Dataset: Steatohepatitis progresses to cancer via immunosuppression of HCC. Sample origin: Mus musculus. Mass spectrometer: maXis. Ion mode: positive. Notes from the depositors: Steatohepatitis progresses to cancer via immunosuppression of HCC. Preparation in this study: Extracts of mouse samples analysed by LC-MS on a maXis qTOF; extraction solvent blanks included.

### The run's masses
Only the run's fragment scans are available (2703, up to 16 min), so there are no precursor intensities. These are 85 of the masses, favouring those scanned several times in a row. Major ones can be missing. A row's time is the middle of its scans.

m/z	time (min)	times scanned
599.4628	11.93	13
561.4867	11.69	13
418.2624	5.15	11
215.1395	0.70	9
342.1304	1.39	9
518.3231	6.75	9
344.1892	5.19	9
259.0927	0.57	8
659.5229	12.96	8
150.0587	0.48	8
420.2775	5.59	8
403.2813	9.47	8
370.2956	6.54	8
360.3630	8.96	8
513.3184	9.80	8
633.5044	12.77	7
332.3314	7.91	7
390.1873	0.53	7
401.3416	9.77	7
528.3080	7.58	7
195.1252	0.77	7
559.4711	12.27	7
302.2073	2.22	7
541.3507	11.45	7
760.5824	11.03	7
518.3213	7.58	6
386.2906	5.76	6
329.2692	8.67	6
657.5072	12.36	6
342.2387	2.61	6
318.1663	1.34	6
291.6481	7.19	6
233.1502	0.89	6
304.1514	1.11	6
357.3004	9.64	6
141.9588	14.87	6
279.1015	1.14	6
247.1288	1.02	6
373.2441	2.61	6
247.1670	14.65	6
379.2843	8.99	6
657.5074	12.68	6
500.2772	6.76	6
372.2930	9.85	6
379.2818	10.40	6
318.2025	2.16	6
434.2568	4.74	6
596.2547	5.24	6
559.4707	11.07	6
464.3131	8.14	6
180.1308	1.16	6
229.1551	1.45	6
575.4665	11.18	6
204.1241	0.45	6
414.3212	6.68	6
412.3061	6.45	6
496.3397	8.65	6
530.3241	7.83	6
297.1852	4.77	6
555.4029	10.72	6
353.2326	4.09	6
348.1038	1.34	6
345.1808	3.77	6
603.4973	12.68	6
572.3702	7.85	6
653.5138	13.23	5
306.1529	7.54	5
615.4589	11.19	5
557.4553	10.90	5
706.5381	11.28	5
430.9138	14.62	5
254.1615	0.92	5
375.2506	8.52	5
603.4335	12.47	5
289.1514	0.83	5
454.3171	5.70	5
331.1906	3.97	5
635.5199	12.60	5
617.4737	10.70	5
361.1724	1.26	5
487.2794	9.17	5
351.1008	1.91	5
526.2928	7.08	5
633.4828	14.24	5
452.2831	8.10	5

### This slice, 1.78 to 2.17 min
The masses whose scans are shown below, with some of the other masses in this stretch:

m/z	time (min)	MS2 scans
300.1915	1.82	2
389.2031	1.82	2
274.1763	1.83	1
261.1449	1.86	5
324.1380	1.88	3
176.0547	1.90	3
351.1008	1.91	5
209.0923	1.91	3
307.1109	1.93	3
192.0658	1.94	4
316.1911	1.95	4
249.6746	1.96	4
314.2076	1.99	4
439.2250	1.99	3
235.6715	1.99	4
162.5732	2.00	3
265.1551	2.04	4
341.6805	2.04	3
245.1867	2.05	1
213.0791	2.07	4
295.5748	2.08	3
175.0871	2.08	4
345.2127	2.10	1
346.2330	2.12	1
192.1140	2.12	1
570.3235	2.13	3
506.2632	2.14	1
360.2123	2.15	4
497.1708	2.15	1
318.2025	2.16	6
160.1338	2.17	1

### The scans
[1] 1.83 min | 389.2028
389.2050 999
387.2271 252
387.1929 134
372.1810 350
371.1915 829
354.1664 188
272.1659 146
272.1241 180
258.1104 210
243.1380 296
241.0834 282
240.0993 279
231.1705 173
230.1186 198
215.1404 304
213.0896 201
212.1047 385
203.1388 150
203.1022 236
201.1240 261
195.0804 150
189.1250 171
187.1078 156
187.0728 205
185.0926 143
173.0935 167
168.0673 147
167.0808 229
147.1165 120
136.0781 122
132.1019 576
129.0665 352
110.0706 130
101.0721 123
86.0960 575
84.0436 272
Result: Likely formula C16H28N4O7 ([M+H]+, ion C16H29N4O7+). This scan alone may not settle the call.
Peak formulas, by exact mass: m/z 389.2050 C16H29N4O7+ (precursor) | m/z 371.1915 C16H27N4O6+ loss of H2O | m/z 354.1664 C16H24N3O6+ loss of H2O + NH3 | m/z 272.1241 C11H18N3O5+ loss of C5H11NO2 | m/z 231.1705 C11H23N2O3+ loss of C5H6N2O4 | m/z 230.1186 C14H16NO2+ | m/z 215.1404 C10H19N2O3+ loss of C6H10N2O4 | m/z 213.0896 C14H13O2+ | m/z 203.1388 C9H19N2O3+ loss of C7H10N2O4 | m/z 203.1022 C8H15N2O4+ loss of C8H14N2O3 | m/z 201.1240 C9H17N2O3+ loss of C7H12N2O4 | m/z 195.0804 C14H11O+ | m/z 189.1250 C8H17N2O3+ | m/z 187.1078 C8H15N2O3+ | m/z 187.0728 C7H11N2O4+ | m/z 185.0926 C8H13N2O3+ | m/z 173.0935 C7H13N2O3+ | m/z 167.0808 C8H11N2O2+ | m/z 147.1165 C11H15+ | m/z 132.1019 C6H14NO2+ | m/z 129.0665 C5H9N2O2+ | m/z 110.0706 C5H8N3+ | m/z 101.0721 C4H9N2O+ | m/z 86.0960 C5H12N+ | m/z 84.0436 C4H6NO+

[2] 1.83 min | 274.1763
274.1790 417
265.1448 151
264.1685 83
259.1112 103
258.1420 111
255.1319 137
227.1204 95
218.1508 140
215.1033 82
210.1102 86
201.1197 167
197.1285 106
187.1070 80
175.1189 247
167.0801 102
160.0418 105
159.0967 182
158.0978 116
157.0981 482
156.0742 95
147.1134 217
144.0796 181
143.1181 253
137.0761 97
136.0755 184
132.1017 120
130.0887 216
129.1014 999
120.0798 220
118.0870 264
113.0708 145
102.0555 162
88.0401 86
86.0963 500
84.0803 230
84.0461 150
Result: Likely formula C12H23N3O4 ([M+H]+, ion C12H24N3O4+). This scan alone may not settle the call.
Chance of each structure for C12H23N3O4 [M+H]+: Ala-Ala-Leu, CC(C)CC(NC(=O)C(C)NC(=O)C(C)N)C(=O)O (25%) | Ala-Ala-Ile, CCC(C)C(NC(=O)C(C)NC(=O)C(C)N)C(=O)O (6%) | other (69%)
Peak formulas, by exact mass: m/z 274.1790 C12H24N3O4+ (precursor) | m/z 258.1420 C11H20N3O4+ loss of CH4 | m/z 218.1508 C9H20N3O3+ loss of C3H4O | m/z 215.1033 C9H15N2O4+ loss of C3H9N | m/z 210.1102 C11H16NO3+ | m/z 197.1285 C10H17N2O2+ loss of C2H7NO2 | m/z 187.1070 C8H15N2O3+ loss of C4H9NO | m/z 158.0978 C11H12N+ | m/z 157.0981 C7H13N2O2+ loss of C5H11NO2 | m/z 147.1134 C6H15N2O2+ loss of C6H9NO2 | m/z 144.0796 C10H10N+ | m/z 143.1181 C7H15N2O+ loss of C5H9NO3 | m/z 136.0755 C8H10NO+ | m/z 132.1017 C6H14NO2+ loss of C6H10N2O2 | m/z 129.1014 C6H13N2O+ loss of C6H11NO3 | m/z 120.0798 C8H10N+ | m/z 118.0870 C5H12NO2+ loss of C7H12N2O2 | m/z 113.0708 C5H9N2O+ loss of C7H15NO3 | m/z 102.0555 C4H8NO2+ loss of C8H16N2O2 | m/z 88.0401 C3H6NO2+ loss of C9H18N2O2 | m/z 86.0963 C5H12N+ loss of C7H12N2O4 | m/z 84.0803 C5H10N+ loss of C7H14N2O4

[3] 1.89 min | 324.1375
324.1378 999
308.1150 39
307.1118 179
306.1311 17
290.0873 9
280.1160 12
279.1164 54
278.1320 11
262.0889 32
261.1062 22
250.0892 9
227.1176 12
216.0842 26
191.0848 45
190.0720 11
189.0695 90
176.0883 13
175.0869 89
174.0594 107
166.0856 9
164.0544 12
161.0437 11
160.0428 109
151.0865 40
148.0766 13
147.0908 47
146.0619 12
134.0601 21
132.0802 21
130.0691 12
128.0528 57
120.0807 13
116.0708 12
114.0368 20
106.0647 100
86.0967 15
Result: Likely CC1(C)SC(CNC(=O)C(N)c2ccccc2)NC1C(=O)O (C15H21N3O3S, [M+H]+). Likely class: Carboxylic acids and derivatives.
Chance of each structure for C15H21N3O3S [M+H]+: CC1(C)SC(CNC(=O)C(N)c2ccccc2)NC1C(=O)O (70%) | other (30%)
Peak formulas, by exact mass: m/z 324.1378 C15H22N3O3S+ (precursor) | m/z 307.1118 C15H19N2O3S+ loss of NH3 | m/z 279.1164 C14H19N2O2S+ loss of CH3NO | m/z 278.1320 C14H20N3OS+ loss of CH2O2 | m/z 262.0889 C14H16NO2S+ loss of CH6N2O | m/z 261.1062 C14H17N2OS+ loss of CH5NO2 | m/z 250.0892 C13H16NO2S+ loss of C2H6N2O | m/z 227.1176 C14H15N2O+ | m/z 216.0842 C13H14NS+ loss of C2H8N2O3 | m/z 191.0848 C7H15N2O2S+ from *NCC1NC(C(=O)O)C(C)(C)S1 | m/z 189.0695 C7H13N2O2S+ from *NCC1NC(C(=O)O)C(C)(C)S1 | m/z 175.0869 C10H11N2O+ loss of C5H11NO2S | m/z 174.0594 C7H12NO2S+ from *CC1NC(C(=O)O)C(C)(C)S1 | m/z 166.0856 C9H12NO2+ loss of C6H10N2OS | m/z 164.0544 C9H10NS+ loss of C6H12N2O3 | m/z 160.0428 C6H10NO2S+ from *C1NC(C(=O)O)C(C)(C)S1 | m/z 151.0865 C8H11N2O+ from *NC(=O)C(N)c1ccccc1 | m/z 148.0766 C9H10NO+ loss of C6H12N2O2S | m/z 147.0908 C9H11N2+ loss of C6H11NO3S | m/z 146.0619 C6H12NOS+ loss of C9H10N2O2 | m/z 134.0601 C8H8NO+ from *C(=O)C(N)c1ccccc1 | m/z 132.0802 C9H10N+ loss of C6H12N2O3S | m/z 130.0691 C6H12NS+ loss of C9H10N2O3 | m/z 128.0528 C6H10NS+ loss of C9H12N2O3 | m/z 120.0807 C8H10N+ | m/z 116.0708 C5H10NO2+ | m/z 114.0368 C5H8NS+ | m/z 106.0647 C7H8N+ from *C(N)c1ccccc1 | m/z 86.0967 C5H12N+

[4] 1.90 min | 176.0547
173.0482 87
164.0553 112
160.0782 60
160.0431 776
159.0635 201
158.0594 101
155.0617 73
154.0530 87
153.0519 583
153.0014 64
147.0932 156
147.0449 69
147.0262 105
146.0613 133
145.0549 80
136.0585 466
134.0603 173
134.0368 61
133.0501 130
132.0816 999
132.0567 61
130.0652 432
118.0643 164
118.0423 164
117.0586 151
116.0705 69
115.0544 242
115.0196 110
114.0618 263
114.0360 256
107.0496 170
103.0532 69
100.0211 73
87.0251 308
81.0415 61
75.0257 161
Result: By mass alone: 130.0652 C9H8N+, 116.0705 C5H10NO2+, 115.0544 C9H7+. Often a marker: 130.0652 (indole methylene); isomers are possible. Formula: undetermined. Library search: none.

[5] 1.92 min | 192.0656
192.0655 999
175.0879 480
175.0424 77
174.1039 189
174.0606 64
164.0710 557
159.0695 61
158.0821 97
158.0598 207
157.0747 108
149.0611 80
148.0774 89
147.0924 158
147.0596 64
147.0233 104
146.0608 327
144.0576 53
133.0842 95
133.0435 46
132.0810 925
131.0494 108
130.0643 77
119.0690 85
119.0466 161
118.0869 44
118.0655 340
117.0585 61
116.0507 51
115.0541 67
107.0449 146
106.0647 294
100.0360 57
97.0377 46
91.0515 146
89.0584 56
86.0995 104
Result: Best ion formula, uncertain: C10H10NO3+.
Peak formulas, by exact mass: m/z 192.0655 C10H10NO3+ (precursor) | m/z 164.0710 C9H10NO2+ loss of CO | m/z 149.0611 C9H9O2+ loss of HNCO | m/z 146.0608 C9H8NO+ loss of CH2O2 | m/z 131.0494 C9H7O+ loss of CH3NO2 | m/z 130.0643 C9H8N+ loss of CH2O3 | m/z 118.0655 C8H8N+ loss of C2H2O3 | m/z 116.0507 C8H6N+ loss of C2H4O3 | m/z 115.0541 C9H7+ loss of CH3NO3 | m/z 106.0647 C7H8N+ loss of C3H2O3

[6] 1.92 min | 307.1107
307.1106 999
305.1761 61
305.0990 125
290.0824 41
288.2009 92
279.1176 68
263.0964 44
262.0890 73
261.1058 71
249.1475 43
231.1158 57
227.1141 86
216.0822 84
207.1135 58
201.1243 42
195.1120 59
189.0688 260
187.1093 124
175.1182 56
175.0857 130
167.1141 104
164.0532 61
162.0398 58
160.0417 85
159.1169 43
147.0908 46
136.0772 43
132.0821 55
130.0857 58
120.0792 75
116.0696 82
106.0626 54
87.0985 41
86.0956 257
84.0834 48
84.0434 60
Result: Elutes with scan 3, and together they fit one molecule, C15H21N3O3S, as [M+H]+ there and [M+H-NH3]+ here. So this ion is probably C15H19N2O3S+.
Peak formulas, by exact mass: m/z 307.1106 C15H19N2O3S+ (precursor) | m/z 290.0824 C15H16NO3S+ loss of NH3 | m/z 279.1176 C14H19N2O2S+ loss of CO | m/z 262.0890 C14H16NO2S+ loss of CH3NO | m/z 261.1058 C14H17N2OS+ loss of CH2O2 | m/z 216.0822 C13H14NS+ loss of C2H5NO3 | m/z 207.1135 C11H15N2O2+ loss of C4H4OS | m/z 195.1120 C10H15N2O2+ loss of C5H4OS | m/z 189.0688 C7H13N2O2S+ loss of C8H6O | m/z 187.1093 C8H15N2O3+ loss of C7H4S | m/z 175.0857 C10H11N2O+ loss of C5H8O2S | m/z 164.0532 C9H10NS+ loss of C6H9NO3 | m/z 160.0417 C6H10NO2S+ loss of C9H9NO | m/z 159.1169 C12H15+ loss of C3H4N2O3S | m/z 147.0908 C9H11N2+ loss of C6H8O3S | m/z 136.0772 C8H10NO+ loss of C7H9NO2S | m/z 132.0821 C9H10N+ loss of C6H9NO3S | m/z 130.0857 C6H12NO2+ loss of C9H7NOS | m/z 120.0792 C8H10N+ loss of C7H9NO3S | m/z 116.0696 C5H10NO2+ loss of C10H9NOS | m/z 86.0956 C5H12N+ | m/z 84.0434 C4H6NO+

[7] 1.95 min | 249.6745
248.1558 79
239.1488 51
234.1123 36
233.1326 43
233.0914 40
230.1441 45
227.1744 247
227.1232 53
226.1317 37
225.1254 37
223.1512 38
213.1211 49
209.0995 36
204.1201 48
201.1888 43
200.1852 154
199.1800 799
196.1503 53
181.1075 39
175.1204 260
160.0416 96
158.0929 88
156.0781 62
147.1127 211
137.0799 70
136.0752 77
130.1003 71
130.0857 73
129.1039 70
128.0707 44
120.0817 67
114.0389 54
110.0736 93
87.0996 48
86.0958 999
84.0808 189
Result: Formula: undetermined. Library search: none.

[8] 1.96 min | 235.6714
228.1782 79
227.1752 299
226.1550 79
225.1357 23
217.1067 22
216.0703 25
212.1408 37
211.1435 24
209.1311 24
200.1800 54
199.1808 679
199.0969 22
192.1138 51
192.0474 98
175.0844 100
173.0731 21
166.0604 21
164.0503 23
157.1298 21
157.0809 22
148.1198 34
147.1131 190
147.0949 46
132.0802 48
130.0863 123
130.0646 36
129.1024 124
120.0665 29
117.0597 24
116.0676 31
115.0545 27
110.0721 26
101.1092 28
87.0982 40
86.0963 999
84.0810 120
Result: Formula: undetermined. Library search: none.

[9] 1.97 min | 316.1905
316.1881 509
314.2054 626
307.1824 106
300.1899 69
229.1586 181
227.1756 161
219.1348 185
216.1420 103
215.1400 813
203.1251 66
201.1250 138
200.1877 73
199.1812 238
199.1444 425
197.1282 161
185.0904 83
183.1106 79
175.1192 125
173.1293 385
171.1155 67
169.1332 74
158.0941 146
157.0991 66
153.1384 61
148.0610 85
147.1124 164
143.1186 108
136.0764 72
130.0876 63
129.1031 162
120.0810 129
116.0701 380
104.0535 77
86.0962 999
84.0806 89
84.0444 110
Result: By mass alone: 130.0876 C6H12NO2+, 120.0810 C8H10N+, 116.0701 C5H10NO2+, 86.0962 C5H12N+, 84.0806 C5H10N+. Often a marker: 86.0962 (leucine or isoleucine immonium); isomers are possible. Formula: undetermined. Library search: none.

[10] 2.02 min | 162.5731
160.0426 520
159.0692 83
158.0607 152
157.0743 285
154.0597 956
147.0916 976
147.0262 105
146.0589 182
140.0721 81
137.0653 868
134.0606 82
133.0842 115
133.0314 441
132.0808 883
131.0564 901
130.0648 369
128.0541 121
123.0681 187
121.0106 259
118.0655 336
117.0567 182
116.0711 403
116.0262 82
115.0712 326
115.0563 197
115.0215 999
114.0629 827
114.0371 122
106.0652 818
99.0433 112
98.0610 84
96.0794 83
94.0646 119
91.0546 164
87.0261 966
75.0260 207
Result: Formula: undetermined. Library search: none.

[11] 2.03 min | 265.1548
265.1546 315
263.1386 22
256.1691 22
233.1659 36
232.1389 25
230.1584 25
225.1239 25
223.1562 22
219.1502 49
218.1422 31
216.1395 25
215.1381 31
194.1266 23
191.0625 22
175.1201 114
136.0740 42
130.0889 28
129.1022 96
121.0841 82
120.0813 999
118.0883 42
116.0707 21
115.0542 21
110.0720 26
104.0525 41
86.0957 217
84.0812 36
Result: Likely Phenylalanylvaline, CC(C)C(NC(=O)C(N)Cc1ccccc1)C(=O)O or a close isomer (C14H20N2O3, [M+H]+). Likely class: Carboxylic acids and derivatives.
Peak formulas, by exact mass: m/z 265.1546 C14H21N2O3+ (precursor) | m/z 219.1502 C13H19N2O+ loss of CH2O2 | m/z 136.0740 C8H10NO+ loss of C6H11NO2 | m/z 129.1022 C6H13N2O+ loss of C8H8O2 | m/z 120.0813 C8H10N+ loss of C6H11NO3 | m/z 86.0957 C5H12N+ loss of C9H9NO3

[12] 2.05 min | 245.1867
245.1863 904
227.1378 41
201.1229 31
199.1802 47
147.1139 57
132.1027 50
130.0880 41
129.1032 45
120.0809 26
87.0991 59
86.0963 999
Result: Likely H-Ile-Leu-OH, CCC(C)C(N)C(=O)NC(CC(C)C)C(=O)O or a close isomer (C12H24N2O3, [M+H]+). Likely class: Carboxylic acids and derivatives.
Peak formulas, by exact mass: m/z 245.1863 C12H25N2O3+ (precursor) | m/z 199.1802 C11H23N2O+ loss of CH2O2 | m/z 147.1139 C6H15N2O2+ loss of C6H10O | m/z 132.1027 C6H14NO2+ loss of C6H11NO | m/z 129.1032 C6H13N2O+ loss of C6H12O2 | m/z 86.0963 C5H12N+ loss of C7H13NO3

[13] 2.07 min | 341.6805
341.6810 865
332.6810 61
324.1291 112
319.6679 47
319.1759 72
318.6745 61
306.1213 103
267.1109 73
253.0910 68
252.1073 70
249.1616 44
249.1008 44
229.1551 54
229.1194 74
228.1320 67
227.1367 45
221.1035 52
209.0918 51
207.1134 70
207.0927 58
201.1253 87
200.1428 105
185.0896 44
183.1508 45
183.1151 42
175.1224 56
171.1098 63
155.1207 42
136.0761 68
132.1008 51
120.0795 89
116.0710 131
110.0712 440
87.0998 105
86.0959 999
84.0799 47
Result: By mass alone: 116.0710 C5H10NO2+, 86.0959 C5H12N+. Often a marker: 86.0959 (leucine or isoleucine immonium); isomers are possible. Formula: undetermined. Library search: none.

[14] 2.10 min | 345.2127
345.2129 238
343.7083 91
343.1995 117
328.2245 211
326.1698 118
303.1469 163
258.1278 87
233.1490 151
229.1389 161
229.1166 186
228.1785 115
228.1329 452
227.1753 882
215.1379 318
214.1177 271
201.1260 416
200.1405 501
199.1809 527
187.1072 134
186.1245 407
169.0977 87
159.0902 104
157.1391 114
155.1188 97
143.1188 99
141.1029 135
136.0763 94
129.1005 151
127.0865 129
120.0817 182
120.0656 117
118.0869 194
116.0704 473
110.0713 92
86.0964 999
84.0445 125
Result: Best ion formula, uncertain: C15H29N4O5+. This scan alone may not settle the call.
Chance of each structure for C15H28N4O5 [M+H]+: Asn-Val-Leu, CC(C)CC(NC(=O)C(NC(=O)C(N)CC(N)=O)C(C)C)C(=O)O (12%) | Asn-Val-Ile, CCC(C)C(NC(=O)C(NC(=O)C(N)CC(N)=O)C(C)C)C(=O)O (6%) | other (82%)
Peak formulas, by exact mass: m/z 345.2129 C15H29N4O5+ (precursor) | m/z 233.1490 C10H21N2O4+ loss of C5H8N2O | m/z 229.1166 C10H17N2O4+ loss of C5H12N2O | m/z 228.1329 C10H18N3O3+ loss of C5H11NO2 | m/z 227.1753 C12H23N2O2+ loss of C3H6N2O3 | m/z 215.1379 C10H19N2O3+ loss of C5H10N2O2 | m/z 214.1177 C9H16N3O3+ loss of C6H13NO2 | m/z 199.1809 C11H23N2O+ loss of C4H6N2O4 | m/z 187.1072 C8H15N2O3+ loss of C7H14N2O2 | m/z 186.1245 C8H16N3O2+ loss of C7H13NO3 | m/z 169.0977 C8H13N2O2+ loss of C7H16N2O3 | m/z 159.0902 C10H11N2+ | m/z 155.1188 C8H15N2O+ loss of C7H14N2O4 | m/z 143.1188 C7H15N2O+ | m/z 141.1029 C7H13N2O+ | m/z 136.0763 C8H10NO+ | m/z 129.1005 C6H13N2O+ | m/z 127.0865 C6H11N2O+ | m/z 120.0817 C8H10N+ | m/z 120.0656 C4H10NO3+ | m/z 118.0869 C5H12NO2+ | m/z 116.0704 C5H10NO2+ | m/z 110.0713 C5H8N3+ | m/z 86.0964 C5H12N+ | m/z 84.0445 C4H6NO+

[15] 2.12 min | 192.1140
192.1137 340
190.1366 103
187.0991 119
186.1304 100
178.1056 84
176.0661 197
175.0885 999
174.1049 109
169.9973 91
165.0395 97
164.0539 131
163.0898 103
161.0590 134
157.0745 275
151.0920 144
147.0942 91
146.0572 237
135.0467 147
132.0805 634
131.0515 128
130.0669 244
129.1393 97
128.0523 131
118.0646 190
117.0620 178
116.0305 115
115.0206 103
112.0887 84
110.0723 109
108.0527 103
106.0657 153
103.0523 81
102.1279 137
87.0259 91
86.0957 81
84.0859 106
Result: Best ion formula, uncertain: C10H14N3O+.

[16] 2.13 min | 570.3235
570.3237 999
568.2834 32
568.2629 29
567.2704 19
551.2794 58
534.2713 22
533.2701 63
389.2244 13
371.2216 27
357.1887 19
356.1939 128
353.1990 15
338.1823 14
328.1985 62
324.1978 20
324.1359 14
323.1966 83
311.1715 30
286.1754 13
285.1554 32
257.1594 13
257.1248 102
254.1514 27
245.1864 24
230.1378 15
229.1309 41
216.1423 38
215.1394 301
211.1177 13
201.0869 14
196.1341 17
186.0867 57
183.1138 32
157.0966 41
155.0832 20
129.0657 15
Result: Likely formula C25H43N7O8 ([M+H]+, ion C25H44N7O8+).
Peak formulas, by exact mass: m/z 570.3237 C25H44N7O8+ (precursor) | m/z 389.2244 C18H33N2O7+ loss of C7H11N5O | m/z 356.1939 C15H26N5O5+ | m/z 323.1966 C17H27N2O4+ | m/z 257.1594 C11H21N4O3+ | m/z 245.1864 C12H25N2O3+ | m/z 215.1394 C10H19N2O3+ | m/z 196.1341 C11H18NO2+ | m/z 186.0867 C7H12N3O3+ | m/z 183.1138 C9H15N2O2+ | m/z 157.0966 C7H13N2O2+ | m/z 129.0657 C5H9N2O2+

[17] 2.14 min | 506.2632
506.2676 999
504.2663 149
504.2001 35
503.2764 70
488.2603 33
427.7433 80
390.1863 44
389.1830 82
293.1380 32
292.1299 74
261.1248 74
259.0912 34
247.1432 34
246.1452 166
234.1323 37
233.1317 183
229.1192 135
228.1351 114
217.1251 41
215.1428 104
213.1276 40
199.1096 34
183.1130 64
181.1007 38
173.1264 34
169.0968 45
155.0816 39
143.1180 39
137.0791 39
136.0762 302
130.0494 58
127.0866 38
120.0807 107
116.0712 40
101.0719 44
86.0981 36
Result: By mass alone: 116.0712 C5H10NO2+, 101.0719 C4H9N2O+. Formula: undetermined. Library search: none.

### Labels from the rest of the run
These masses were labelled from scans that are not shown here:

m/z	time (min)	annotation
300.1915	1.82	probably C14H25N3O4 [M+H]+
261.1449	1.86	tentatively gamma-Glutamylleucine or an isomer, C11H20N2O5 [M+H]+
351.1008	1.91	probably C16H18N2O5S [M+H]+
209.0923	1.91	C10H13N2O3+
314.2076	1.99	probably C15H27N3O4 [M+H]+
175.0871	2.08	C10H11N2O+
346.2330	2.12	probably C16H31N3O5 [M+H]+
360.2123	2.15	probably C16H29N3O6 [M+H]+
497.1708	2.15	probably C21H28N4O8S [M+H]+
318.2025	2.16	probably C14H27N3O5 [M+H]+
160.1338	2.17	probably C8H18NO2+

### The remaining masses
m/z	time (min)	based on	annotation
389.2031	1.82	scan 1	probably C16H28N4O7 [M+H]+
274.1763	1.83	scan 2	probably C12H23N3O4 [M+H]+
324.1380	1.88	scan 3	likely CC1(C)SC(CNC(=O)C(N)c2ccccc2)NC1C(=O)O, C15H21N3O3S [M+H]+
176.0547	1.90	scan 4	unknown
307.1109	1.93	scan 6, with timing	probably [M+H-NH3]+ of the molecule that gives 324.1380 (likely CC1(C)SC(CNC(=O)C(N)c2ccccc2)NC1C(=O)O)
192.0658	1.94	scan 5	tentatively C10H10NO3+
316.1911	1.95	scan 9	unknown
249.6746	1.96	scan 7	unknown
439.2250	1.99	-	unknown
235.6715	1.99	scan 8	unknown
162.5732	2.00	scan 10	unknown
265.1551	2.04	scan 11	likely Phenylalanylvaline or an isomer, C14H20N2O3 [M+H]+
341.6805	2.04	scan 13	unknown
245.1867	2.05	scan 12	likely H-Ile-Leu-OH or an isomer, C12H24N2O3 [M+H]+
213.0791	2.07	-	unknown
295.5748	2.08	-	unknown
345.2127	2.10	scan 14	tentatively C15H29N4O5+
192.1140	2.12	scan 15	tentatively C10H14N3O+
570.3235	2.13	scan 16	probably C25H43N7O8 [M+H]+
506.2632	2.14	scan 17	unknown

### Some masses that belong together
- At 1.88 min, 2 masses probably come from one molecule, likely CC1(C)SC(CNC(=O)C(N)c2ccccc2)NC1C(=O)O (C15H21N3O3S): 324.1380 [M+H]+ and 307.1109 [M+H-NH3]+.